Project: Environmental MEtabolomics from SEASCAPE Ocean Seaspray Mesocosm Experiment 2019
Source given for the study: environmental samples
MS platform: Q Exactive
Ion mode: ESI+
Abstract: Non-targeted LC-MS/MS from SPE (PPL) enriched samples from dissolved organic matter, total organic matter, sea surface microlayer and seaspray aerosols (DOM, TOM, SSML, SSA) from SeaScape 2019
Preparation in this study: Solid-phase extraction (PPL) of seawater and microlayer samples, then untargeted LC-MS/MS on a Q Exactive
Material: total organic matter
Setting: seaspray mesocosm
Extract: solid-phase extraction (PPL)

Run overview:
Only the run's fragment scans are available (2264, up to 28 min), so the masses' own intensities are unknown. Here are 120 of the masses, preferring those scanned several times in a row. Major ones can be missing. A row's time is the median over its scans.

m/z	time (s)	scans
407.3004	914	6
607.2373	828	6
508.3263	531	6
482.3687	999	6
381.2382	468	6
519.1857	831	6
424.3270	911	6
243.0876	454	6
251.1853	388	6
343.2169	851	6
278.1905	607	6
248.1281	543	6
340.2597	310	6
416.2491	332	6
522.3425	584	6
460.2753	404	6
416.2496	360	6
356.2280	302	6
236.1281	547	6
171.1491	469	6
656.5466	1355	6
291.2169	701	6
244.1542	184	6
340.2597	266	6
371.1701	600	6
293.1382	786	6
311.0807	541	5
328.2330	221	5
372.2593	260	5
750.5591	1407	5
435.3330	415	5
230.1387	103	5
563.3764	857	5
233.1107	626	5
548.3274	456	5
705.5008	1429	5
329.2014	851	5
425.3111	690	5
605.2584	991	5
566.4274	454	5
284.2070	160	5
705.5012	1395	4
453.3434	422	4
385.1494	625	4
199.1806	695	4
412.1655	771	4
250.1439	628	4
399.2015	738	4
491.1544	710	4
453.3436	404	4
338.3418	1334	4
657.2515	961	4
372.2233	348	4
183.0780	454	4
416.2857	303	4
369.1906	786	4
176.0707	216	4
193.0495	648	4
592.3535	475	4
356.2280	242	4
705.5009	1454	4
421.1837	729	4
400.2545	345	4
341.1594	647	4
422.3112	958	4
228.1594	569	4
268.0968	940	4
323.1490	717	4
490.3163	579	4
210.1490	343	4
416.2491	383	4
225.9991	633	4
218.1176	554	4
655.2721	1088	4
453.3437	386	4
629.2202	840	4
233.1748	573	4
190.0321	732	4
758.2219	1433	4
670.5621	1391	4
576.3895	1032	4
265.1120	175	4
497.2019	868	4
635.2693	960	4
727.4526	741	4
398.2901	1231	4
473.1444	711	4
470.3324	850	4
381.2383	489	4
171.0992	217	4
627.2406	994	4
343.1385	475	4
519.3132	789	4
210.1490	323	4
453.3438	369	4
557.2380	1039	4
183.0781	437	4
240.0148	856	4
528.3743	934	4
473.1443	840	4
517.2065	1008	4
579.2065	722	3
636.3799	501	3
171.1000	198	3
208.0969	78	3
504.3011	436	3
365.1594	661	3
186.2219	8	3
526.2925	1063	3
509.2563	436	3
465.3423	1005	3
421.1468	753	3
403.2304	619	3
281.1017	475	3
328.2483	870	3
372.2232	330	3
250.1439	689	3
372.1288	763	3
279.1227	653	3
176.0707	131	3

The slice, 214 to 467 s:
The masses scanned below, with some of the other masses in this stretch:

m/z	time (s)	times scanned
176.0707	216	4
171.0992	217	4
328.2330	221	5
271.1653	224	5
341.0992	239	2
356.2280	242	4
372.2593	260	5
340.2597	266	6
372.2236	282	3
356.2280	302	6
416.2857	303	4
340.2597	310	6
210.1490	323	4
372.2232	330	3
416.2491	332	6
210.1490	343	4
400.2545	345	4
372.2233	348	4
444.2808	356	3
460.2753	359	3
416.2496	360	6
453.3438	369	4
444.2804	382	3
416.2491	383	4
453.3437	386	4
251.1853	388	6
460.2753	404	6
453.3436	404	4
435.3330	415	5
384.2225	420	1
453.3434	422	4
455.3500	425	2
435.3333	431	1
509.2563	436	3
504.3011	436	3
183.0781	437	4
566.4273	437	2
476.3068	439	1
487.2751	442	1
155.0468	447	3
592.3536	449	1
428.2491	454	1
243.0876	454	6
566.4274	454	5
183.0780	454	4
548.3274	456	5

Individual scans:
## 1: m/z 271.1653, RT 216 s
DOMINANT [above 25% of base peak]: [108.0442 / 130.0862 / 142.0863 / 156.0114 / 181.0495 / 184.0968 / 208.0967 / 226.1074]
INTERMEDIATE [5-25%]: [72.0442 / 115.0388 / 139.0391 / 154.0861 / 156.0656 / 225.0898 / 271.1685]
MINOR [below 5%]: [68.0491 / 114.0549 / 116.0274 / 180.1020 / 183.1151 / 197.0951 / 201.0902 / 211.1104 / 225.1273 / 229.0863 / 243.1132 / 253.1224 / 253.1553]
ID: Ion formula probably C13H23N2O4+. A better scan would help confirm this. (p = 0.82).
Peak formulas, by exact mass:
- 72.0442 = C3H6NO+ (loss of C10H17NO3)
- 108.0442 = C6H6NO+ (loss of C7H17NO3)
- 115.0388 = C5H7O3+ (loss of C8H16N2O)
- 130.0862 = C6H12NO2+ (loss of C7H11NO2)
- 139.0391 = C7H7O3+ (loss of C6H16N2O)
- 142.0863 = C7H12NO2+ (loss of C6H11NO2)
- 154.0861 = C8H12NO2+ (loss of C5H11NO2)
- 156.0656 = C7H10NO3+ (loss of C6H13NO)
- 184.0968 = C9H14NO3+ (loss of C4H9NO)
- 208.0967 = C11H14NO3+
- 226.1074 = C11H16NO4+ (loss of C2H7N)
- 253.1553 = C13H21N2O3+ (loss of H2O)

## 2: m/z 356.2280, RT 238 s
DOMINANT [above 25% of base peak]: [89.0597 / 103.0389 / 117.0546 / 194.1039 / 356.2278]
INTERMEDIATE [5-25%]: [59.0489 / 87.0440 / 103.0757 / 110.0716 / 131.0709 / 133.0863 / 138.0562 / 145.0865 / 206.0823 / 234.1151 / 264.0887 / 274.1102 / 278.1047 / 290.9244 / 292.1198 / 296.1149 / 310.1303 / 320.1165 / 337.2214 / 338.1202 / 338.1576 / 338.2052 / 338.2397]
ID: C15H34NO8+; most likely C15H30O8 as [M+NH4]+. No structure assigned. A better scan would help confirm this. (p = 0.91).
Peak formulas, by exact mass:
- 59.0489 = C3H7O+
- 87.0440 = C4H7O2+
- 89.0597 = C4H9O2+
- 103.0389 = C4H7O3+
- 103.0757 = C5H11O2+
- 117.0546 = C5H9O3+
- 131.0709 = C6H11O3+
- 133.0863 = C6H13O3+
- 145.0865 = C7H13O3+
- 356.2278 = C15H34NO8+ precursor

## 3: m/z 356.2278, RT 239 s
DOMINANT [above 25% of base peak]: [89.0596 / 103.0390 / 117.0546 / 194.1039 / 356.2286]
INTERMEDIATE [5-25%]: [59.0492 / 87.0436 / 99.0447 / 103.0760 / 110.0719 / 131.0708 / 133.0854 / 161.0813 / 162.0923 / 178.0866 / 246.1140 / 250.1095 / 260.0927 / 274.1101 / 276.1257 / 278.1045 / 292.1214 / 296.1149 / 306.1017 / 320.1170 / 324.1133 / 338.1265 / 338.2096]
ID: C15H34NO8+; most likely C15H30O8 as [M+NH4]+. No structure assigned. A better scan would help confirm this. (p = 0.91).
Peak formulas, by exact mass:
- 59.0492 = C3H7O+
- 87.0436 = C4H7O2+
- 89.0596 = C4H9O2+
- 99.0447 = C5H7O2+
- 103.0390 = C4H7O3+
- 103.0760 = C5H11O2+
- 117.0546 = C5H9O3+
- 131.0708 = C6H11O3+
- 133.0854 = C6H13O3+
- 161.0813 = C7H13O4+
- 162.0923 = C10H12NO+
- 178.0866 = C10H12NO2+
- 356.2286 = C15H34NO8+ precursor

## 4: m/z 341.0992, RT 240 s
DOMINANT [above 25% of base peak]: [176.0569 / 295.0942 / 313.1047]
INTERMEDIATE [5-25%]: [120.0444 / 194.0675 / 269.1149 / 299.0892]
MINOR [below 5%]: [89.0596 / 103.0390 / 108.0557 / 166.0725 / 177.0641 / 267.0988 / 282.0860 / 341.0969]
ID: [M+H]+ of C15H12N6O4; best candidate, uncertain: Nc1nc2ncc(CN(C=O)c3ccc(C(=O)O)cc3)nc2c(=O)[nH]1. (p = 0.56).
Structure candidates for C15H12N6O4 [M+H]+, most likely first:
- Nc1nc2ncc(CN(C=O)c3ccc(C(=O)O)cc3)nc2c(=O)[nH]1 (0.56)
- Nc1nc2ncc(CNc3ccc(C(=O)C(=O)O)cc3)nc2c(=O)[nH]1 (0.05)
- other (0.39)
Peak formulas, by exact mass:
- 120.0444 = C7H6NO+
- 176.0569 = C7H6N5O+ (loss of C8H7NO3)
- 194.0675 = C7H8N5O2+ (loss of C8H5NO2)
- 269.1149 = C13H13N6O+ (loss of C2O3)
- 295.0942 = C14H11N6O2+ (loss of CH2O2)
- 299.0892 = C13H11N6O3+ (loss of C2H2O)
- 313.1047 = C14H13N6O3+ (loss of CO)
- 341.0969 = C15H13N6O4+ precursor

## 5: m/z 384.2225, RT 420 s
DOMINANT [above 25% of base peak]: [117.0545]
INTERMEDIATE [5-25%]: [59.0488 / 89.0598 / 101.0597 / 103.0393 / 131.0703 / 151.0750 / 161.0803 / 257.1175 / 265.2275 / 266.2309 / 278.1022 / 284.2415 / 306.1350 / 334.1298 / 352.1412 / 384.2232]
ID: [M+NH4]+ of C16H30O9; best candidate, uncertain: CCOC(=O)CCOCCOCCOCCOCCOCC(=O)OC. (p = 0.57). Likely class: Carboxylic acids and derivatives.
Structure candidates for C16H30O9 [M+NH4]+, most likely first:
- CCOC(=O)CCOCCOCCOCCOCCOCC(=O)OC (0.57)
- other (0.43)
Peak formulas, by exact mass:
- 59.0488 = C3H7O+
- 89.0598 = C4H9O2+
- 101.0597 = C5H9O2+
- 103.0393 = C4H7O3+
- 117.0545 = C5H9O3+
- 131.0703 = C6H11O3+
- 151.0750 = C9H11O2+
- 161.0803 = C7H13O4+
- 384.2232 = C16H34NO9+ precursor

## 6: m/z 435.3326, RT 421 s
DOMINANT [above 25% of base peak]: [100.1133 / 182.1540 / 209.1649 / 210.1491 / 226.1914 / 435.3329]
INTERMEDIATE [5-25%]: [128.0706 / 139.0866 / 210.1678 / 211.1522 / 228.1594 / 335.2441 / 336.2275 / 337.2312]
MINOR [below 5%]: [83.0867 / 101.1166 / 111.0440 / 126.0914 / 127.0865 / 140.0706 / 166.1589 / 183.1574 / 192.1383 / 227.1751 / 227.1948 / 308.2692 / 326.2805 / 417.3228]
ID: C24H43N4O3+; most likely C24H42N4O3 as [M+H]+. No structure assigned. (p = 0.75).
Peak formulas, by exact mass:
- 111.0440 = C6H7O2+
- 127.0865 = C6H11N2O+
- 128.0706 = C6H10NO2+
- 139.0866 = C7H11N2O+
- 182.1540 = C11H20NO+
- 209.1649 = C12H21N2O+
- 210.1491 = C12H20NO2+
- 226.1914 = C12H24N3O+
- 228.1594 = C12H22NO3+
- 335.2441 = C18H31N4O2+ (loss of C6H12O)
- 336.2275 = C18H30N3O3+ (loss of C6H13N)
- 435.3329 = C24H43N4O3+ precursor

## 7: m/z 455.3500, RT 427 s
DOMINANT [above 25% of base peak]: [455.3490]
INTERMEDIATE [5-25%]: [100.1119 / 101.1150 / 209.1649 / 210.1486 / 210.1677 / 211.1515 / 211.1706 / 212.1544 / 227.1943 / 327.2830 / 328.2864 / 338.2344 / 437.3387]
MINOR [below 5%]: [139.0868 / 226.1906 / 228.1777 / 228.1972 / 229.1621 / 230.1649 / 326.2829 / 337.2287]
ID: Ion formula probably C24H45N4O4+. The selected precursor is its M+2 isotope peak.

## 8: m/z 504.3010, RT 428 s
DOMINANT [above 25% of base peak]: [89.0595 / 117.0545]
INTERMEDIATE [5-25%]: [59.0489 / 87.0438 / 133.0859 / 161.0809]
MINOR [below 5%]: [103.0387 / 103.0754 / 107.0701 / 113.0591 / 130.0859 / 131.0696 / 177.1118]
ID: Likely COC(=O)COCCOCCOCCOCCOCCOCCOCCOCCOCCO (C21H42O12, [M+NH4]+). (p = 0.79). Likely class: Carboxylic acids and derivatives.
Structure candidates for C21H42O12 [M+NH4]+, most likely first:
- COC(=O)COCCOCCOCCOCCOCCOCCOCCOCCOCCO (0.79)
- other (0.21)
Peak formulas, by exact mass:
- 59.0489 = C3H7O+
- 87.0438 = C4H7O2+
- 89.0595 = C4H9O2+ from *CCOCCO
- 117.0545 = C5H9O3+
- 133.0859 = C6H13O3+ from *CCOCCOCCO
- 161.0809 = C7H13O4+

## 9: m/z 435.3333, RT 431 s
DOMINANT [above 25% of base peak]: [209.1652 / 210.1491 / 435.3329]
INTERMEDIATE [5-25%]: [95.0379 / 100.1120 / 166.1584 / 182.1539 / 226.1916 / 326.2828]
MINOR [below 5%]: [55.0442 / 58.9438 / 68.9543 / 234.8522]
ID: Ion formula probably C24H43N4O3+. A better scan would help confirm this. (p = 0.79).
Peak formulas, by exact mass:
- 100.1120 = C6H14N+
- 166.1584 = C11H20N+
- 182.1539 = C11H20NO+
- 209.1652 = C12H21N2O+
- 210.1491 = C12H20NO2+
- 226.1916 = C12H24N3O+
- 435.3329 = C24H43N4O3+ precursor

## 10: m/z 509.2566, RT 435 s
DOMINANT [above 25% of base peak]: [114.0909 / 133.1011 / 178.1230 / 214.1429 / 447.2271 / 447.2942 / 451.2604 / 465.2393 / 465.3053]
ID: Elutes with scan 8, and the two masses fit one molecule, C21H42O12, as [M+NH4]+ there and [M+Na]+ here. The ion is then C21H42NaO12+.

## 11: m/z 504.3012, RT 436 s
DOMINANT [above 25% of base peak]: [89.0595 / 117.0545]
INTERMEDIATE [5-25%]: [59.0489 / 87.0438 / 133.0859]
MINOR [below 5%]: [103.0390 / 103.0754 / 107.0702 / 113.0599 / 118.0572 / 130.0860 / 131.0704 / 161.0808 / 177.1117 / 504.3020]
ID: Likely COC(=O)COCCOCCOCCOCCOCCOCCOCCOCCOCCO (C21H42O12, [M+NH4]+). (p = 0.79). Likely class: Carboxylic acids and derivatives.
Structure candidates for C21H42O12 [M+NH4]+, most likely first:
- COC(=O)COCCOCCOCCOCCOCCOCCOCCOCCOCCO (0.79)
- other (0.21)
Peak formulas, by exact mass:
- 59.0489 = C3H7O+
- 87.0438 = C4H7O2+
- 89.0595 = C4H9O2+ from *CCOCCO
- 117.0545 = C5H9O3+
- 133.0859 = C6H13O3+ from *CCOCCOCCO
- 161.0808 = C7H13O4+
- 504.3020 = C21H46NO12+ precursor

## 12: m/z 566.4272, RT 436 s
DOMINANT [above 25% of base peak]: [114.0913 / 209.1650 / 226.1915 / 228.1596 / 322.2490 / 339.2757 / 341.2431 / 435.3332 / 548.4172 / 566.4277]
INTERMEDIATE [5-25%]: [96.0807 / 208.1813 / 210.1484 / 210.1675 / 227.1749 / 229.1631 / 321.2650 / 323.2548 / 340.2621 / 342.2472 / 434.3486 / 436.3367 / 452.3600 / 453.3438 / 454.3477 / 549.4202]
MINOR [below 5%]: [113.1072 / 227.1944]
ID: Ion formula probably C30H56N5O5+. (p = 0.64).
Structure candidates for C30H55N5O5 [M+H]+, most likely first:
- O=C1CCCCCNC(=O)CCCCCNC(=O)CCCCCNC(=O)CCCCCNC(=O)CCCCCN1 (0.11)
- N#CCCCCCNC(=O)CCCCCNC(=O)CCCCCNC(=O)CCCCCNC(=O)CCCCCO (in silico) (0.07)
- other (0.82)
Peak formulas, by exact mass:
- 96.0807 = C6H10N+
- 114.0913 = C6H12NO+
- 208.1813 = C12H22N3+
- 209.1650 = C12H21N2O+
- 210.1484 = C12H20NO2+
- 226.1915 = C12H24N3O+
- 227.1749 = C12H23N2O2+
- 228.1596 = C12H22NO3+
- 321.2650 = C18H33N4O+
- 322.2490 = C18H32N3O2+
- 339.2757 = C18H35N4O2+
- 341.2431 = C18H33N2O4+
- 434.3486 = C24H44N5O2+ (loss of C6H12O3)
- 435.3332 = C24H43N4O3+ (loss of C6H13NO2)
- 452.3600 = C24H46N5O3+ (loss of C6H10O2)
- 453.3438 = C24H45N4O4+ (loss of C6H11NO)
- 548.4172 = C30H54N5O4+ (loss of H2O)
- 566.4277 = C30H56N5O5+ precursor

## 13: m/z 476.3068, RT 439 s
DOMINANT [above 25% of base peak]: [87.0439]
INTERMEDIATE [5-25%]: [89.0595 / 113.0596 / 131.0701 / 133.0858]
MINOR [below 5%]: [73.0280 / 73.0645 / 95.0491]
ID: Likely decaethylene glycol, OCCOCCOCCOCCOCCOCCOCCOCCOCCOCCO (C20H42O11, [M+NH4]+). (p = 0.72). Likely class: Organooxygen compounds.
Structure candidates for C20H42O11 [M+NH4]+, most likely first:
- decaethylene glycol, OCCOCCOCCOCCOCCOCCOCCOCCOCCOCCO (0.72)
- COC(COCCOCCOCCOCCOCCOCCOCCOCCO)OC (0.03)
- other (0.25)
Peak formulas, by exact mass:
- 87.0439 = C4H7O2+
- 89.0595 = C4H9O2+ from *CCOCCO
- 113.0596 = C6H9O2+
- 131.0701 = C6H11O3+
- 133.0858 = C6H13O3+ from *CCOCCOCCO

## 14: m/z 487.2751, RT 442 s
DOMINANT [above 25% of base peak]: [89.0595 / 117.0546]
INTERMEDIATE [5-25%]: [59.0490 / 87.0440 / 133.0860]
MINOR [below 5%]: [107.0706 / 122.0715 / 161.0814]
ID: [M+H]+ of C21H42O12; best candidate, uncertain: COC(=O)COCCOCCOCCOCCOCCOCCOCCOCCOCCO. (p = 0.63). Likely class: Carboxylic acids and derivatives.
Structure candidates for C21H42O12 [M+H]+, most likely first:
- COC(=O)COCCOCCOCCOCCOCCOCCOCCOCCOCCO (0.63)
- O=C(O)CCOCCOCCOCCOCCOCCOCCOCCOCCOCCO (0.07)
- other (0.30)
Peak formulas, by exact mass:
- 59.0490 = C3H7O+
- 87.0440 = C4H7O2+
- 89.0595 = C4H9O2+
- 117.0546 = C5H9O3+
- 133.0860 = C6H13O3+

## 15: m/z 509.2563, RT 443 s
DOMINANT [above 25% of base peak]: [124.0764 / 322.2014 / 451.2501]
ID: This mass peaks at the same time as that of scan 8, and the two masses fit one molecule, C21H42O12, as [M+NH4]+ there and [M+Na]+ here. [M+Na]+ of C21H42O12; best candidate, uncertain: COC(=O)COCCOCCOCCOCCOCCOCCOCCOCCOCCO. (p = 0.58). Likely class: Carboxylic acids and derivatives. Another ion of the same compound would help confirm this.
Peak formulas, by exact mass:
- 451.2501 = C19H40NaO10+ (loss of C2H2O2)

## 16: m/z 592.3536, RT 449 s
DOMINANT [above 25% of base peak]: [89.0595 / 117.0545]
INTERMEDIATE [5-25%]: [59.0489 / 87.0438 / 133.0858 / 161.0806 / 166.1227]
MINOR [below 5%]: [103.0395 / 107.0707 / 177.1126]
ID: Likely COC(=O)COCCOCCOCCOCCOCCOCCOCCOCCOCCOCCOCCO (C25H50O14, [M+NH4]+). (p = 0.73). Likely class: Carboxylic acids and derivatives.
Structure candidates for C25H50O14 [M+NH4]+, most likely first:
- COC(=O)COCCOCCOCCOCCOCCOCCOCCOCCOCCOCCOCCO (0.73)
- other (0.27)
Peak formulas, by exact mass:
- 59.0489 = C3H7O+
- 87.0438 = C4H7O2+
- 89.0595 = C4H9O2+ from *CCOCCO
- 117.0545 = C5H9O3+
- 133.0858 = C6H13O3+ from *CCOCCOCCO
- 161.0806 = C7H13O4+
- 166.1227 = C10H16NO+

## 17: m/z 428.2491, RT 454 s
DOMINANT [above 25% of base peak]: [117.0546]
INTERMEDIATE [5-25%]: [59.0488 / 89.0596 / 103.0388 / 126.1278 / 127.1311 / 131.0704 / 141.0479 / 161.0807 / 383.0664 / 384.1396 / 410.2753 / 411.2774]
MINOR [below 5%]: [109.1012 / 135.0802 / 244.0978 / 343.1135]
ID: C18H38NO10+; most likely C18H34O10 as [M+NH4]+. No structure assigned. A better scan would help confirm this. (p = 0.77).
Structure candidates for C18H34O10 [M+NH4]+, most likely first:
- CCOC(=O)CCOCCOCCOCCOCCOCCOCC(=O)OC (0.31)
- other (0.69)
Peak formulas, by exact mass:
- 59.0488 = C3H7O+
- 89.0596 = C4H9O2+
- 103.0388 = C4H7O3+
- 117.0546 = C5H9O3+
- 131.0704 = C6H11O3+
- 135.0802 = C9H11O+
- 161.0807 = C7H13O4+

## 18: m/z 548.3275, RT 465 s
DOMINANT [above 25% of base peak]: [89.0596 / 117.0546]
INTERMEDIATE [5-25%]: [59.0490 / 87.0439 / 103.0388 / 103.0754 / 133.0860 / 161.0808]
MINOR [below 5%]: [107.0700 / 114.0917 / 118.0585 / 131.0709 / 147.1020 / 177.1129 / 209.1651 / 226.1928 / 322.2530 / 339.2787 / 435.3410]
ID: Likely COC(=O)COCCOCCOCCOCCOCCOCCOCCOCCOCCOCCO (C23H46O13, [M+NH4]+). (p = 0.72). Likely class: Carboxylic acids and derivatives.
Structure candidates for C23H46O13 [M+NH4]+, most likely first:
- COC(=O)COCCOCCOCCOCCOCCOCCOCCOCCOCCOCCO (0.72)
- O=C(O)CCOCCOCCOCCOCCOCCOCCOCCOCCOCCOCCO (0.04)
- other (0.24)
Peak formulas, by exact mass:
- 59.0490 = C3H7O+
- 87.0439 = C4H7O2+
- 89.0596 = C4H9O2+ from *CCOCCO
- 103.0388 = C4H7O3+
- 103.0754 = C5H11O2+
- 117.0546 = C5H9O3+
- 133.0860 = C6H13O3+ from *CCOCCOCCO
- 161.0808 = C7H13O4+

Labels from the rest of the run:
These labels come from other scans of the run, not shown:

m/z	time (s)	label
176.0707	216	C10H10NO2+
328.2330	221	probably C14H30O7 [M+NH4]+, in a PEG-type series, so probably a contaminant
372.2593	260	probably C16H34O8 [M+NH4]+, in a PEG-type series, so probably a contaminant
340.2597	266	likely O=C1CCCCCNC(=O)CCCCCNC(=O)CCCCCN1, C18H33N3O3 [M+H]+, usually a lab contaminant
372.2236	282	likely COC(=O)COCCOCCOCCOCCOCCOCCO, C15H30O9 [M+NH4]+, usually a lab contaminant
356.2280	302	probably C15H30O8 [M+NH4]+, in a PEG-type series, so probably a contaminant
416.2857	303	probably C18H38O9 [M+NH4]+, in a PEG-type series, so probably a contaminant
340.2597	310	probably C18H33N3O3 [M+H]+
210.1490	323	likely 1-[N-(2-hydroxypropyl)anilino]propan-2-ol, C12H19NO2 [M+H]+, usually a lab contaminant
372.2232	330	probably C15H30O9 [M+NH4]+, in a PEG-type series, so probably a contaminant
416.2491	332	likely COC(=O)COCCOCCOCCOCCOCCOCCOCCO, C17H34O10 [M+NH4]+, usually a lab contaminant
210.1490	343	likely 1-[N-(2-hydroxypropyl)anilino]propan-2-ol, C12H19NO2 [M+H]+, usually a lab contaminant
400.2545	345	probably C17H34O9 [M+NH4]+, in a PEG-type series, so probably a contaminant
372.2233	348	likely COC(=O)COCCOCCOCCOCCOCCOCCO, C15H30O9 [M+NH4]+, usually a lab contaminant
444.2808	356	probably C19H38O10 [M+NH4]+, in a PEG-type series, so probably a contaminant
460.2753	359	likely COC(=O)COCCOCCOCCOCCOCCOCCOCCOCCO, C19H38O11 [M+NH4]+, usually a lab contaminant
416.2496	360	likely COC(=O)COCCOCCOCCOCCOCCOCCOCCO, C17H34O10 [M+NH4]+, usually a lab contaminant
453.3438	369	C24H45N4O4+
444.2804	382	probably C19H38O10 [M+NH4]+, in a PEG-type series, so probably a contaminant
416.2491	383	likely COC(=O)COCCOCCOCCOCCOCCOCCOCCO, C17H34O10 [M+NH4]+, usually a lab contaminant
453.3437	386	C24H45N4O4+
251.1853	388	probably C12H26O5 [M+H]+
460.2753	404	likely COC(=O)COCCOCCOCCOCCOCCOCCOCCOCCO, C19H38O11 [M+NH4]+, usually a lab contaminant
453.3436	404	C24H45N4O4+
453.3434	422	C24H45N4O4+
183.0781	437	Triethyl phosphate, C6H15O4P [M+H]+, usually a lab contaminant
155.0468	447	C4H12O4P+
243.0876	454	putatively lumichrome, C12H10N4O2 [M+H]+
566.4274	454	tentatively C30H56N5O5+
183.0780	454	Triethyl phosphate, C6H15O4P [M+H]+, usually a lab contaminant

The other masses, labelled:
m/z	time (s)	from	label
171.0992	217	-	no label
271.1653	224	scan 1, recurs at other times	tentatively C13H23N2O4+ (perhaps background, or a peak's tail)
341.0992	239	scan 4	tentatively Nc1nc2ncc(CN(C=O)c3ccc(C(=O)O)cc3)nc2c(=O)[nH]1, C15H12N6O4 [M+H]+
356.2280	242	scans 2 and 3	probably C15H30O8 [M+NH4]+, in a PEG-type series, so probably a contaminant
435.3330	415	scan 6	probably C24H42N4O3 [M+H]+
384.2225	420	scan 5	tentatively CCOC(=O)CCOCCOCCOCCOCCOCC(=O)OC, C16H30O9 [M+NH4]+, usually a lab contaminant
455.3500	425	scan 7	perhaps an isotope peak of C24H45N4O4+
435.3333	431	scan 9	tentatively C24H43N4O3+
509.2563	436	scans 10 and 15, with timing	probably [M+Na]+ of the molecule that gives 504.3011 (likely COC(=O)COCCOCCOCCOCCOCCOCCOCCOCCOCCO), usually a lab contaminant
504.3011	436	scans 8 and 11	likely COC(=O)COCCOCCOCCOCCOCCOCCOCCOCCOCCO, C21H42O12 [M+NH4]+, usually a lab contaminant
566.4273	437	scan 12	tentatively C30H56N5O5+
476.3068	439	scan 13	likely decaethylene glycol, C20H42O11 [M+NH4]+, usually a lab contaminant
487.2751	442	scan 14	tentatively COC(=O)COCCOCCOCCOCCOCCOCCOCCOCCOCCO, C21H42O12 [M+H]+, usually a lab contaminant
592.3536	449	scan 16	likely COC(=O)COCCOCCOCCOCCOCCOCCOCCOCCOCCOCCOCCO, C25H50O14 [M+NH4]+, usually a lab contaminant
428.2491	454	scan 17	probably C18H34O10 [M+NH4]+
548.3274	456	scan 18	likely COC(=O)COCCOCCOCCOCCOCCOCCOCCOCCOCCOCCO, C23H46O13 [M+NH4]+, usually a lab contaminant

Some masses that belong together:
- At 436 s, 2 masses probably come from one molecule, likely COC(=O)COCCOCCOCCOCCOCCOCCOCCOCCOCCO (C21H42O12), usually a lab contaminant: 504.3011 [M+NH4]+ and 509.2563 [M+Na]+.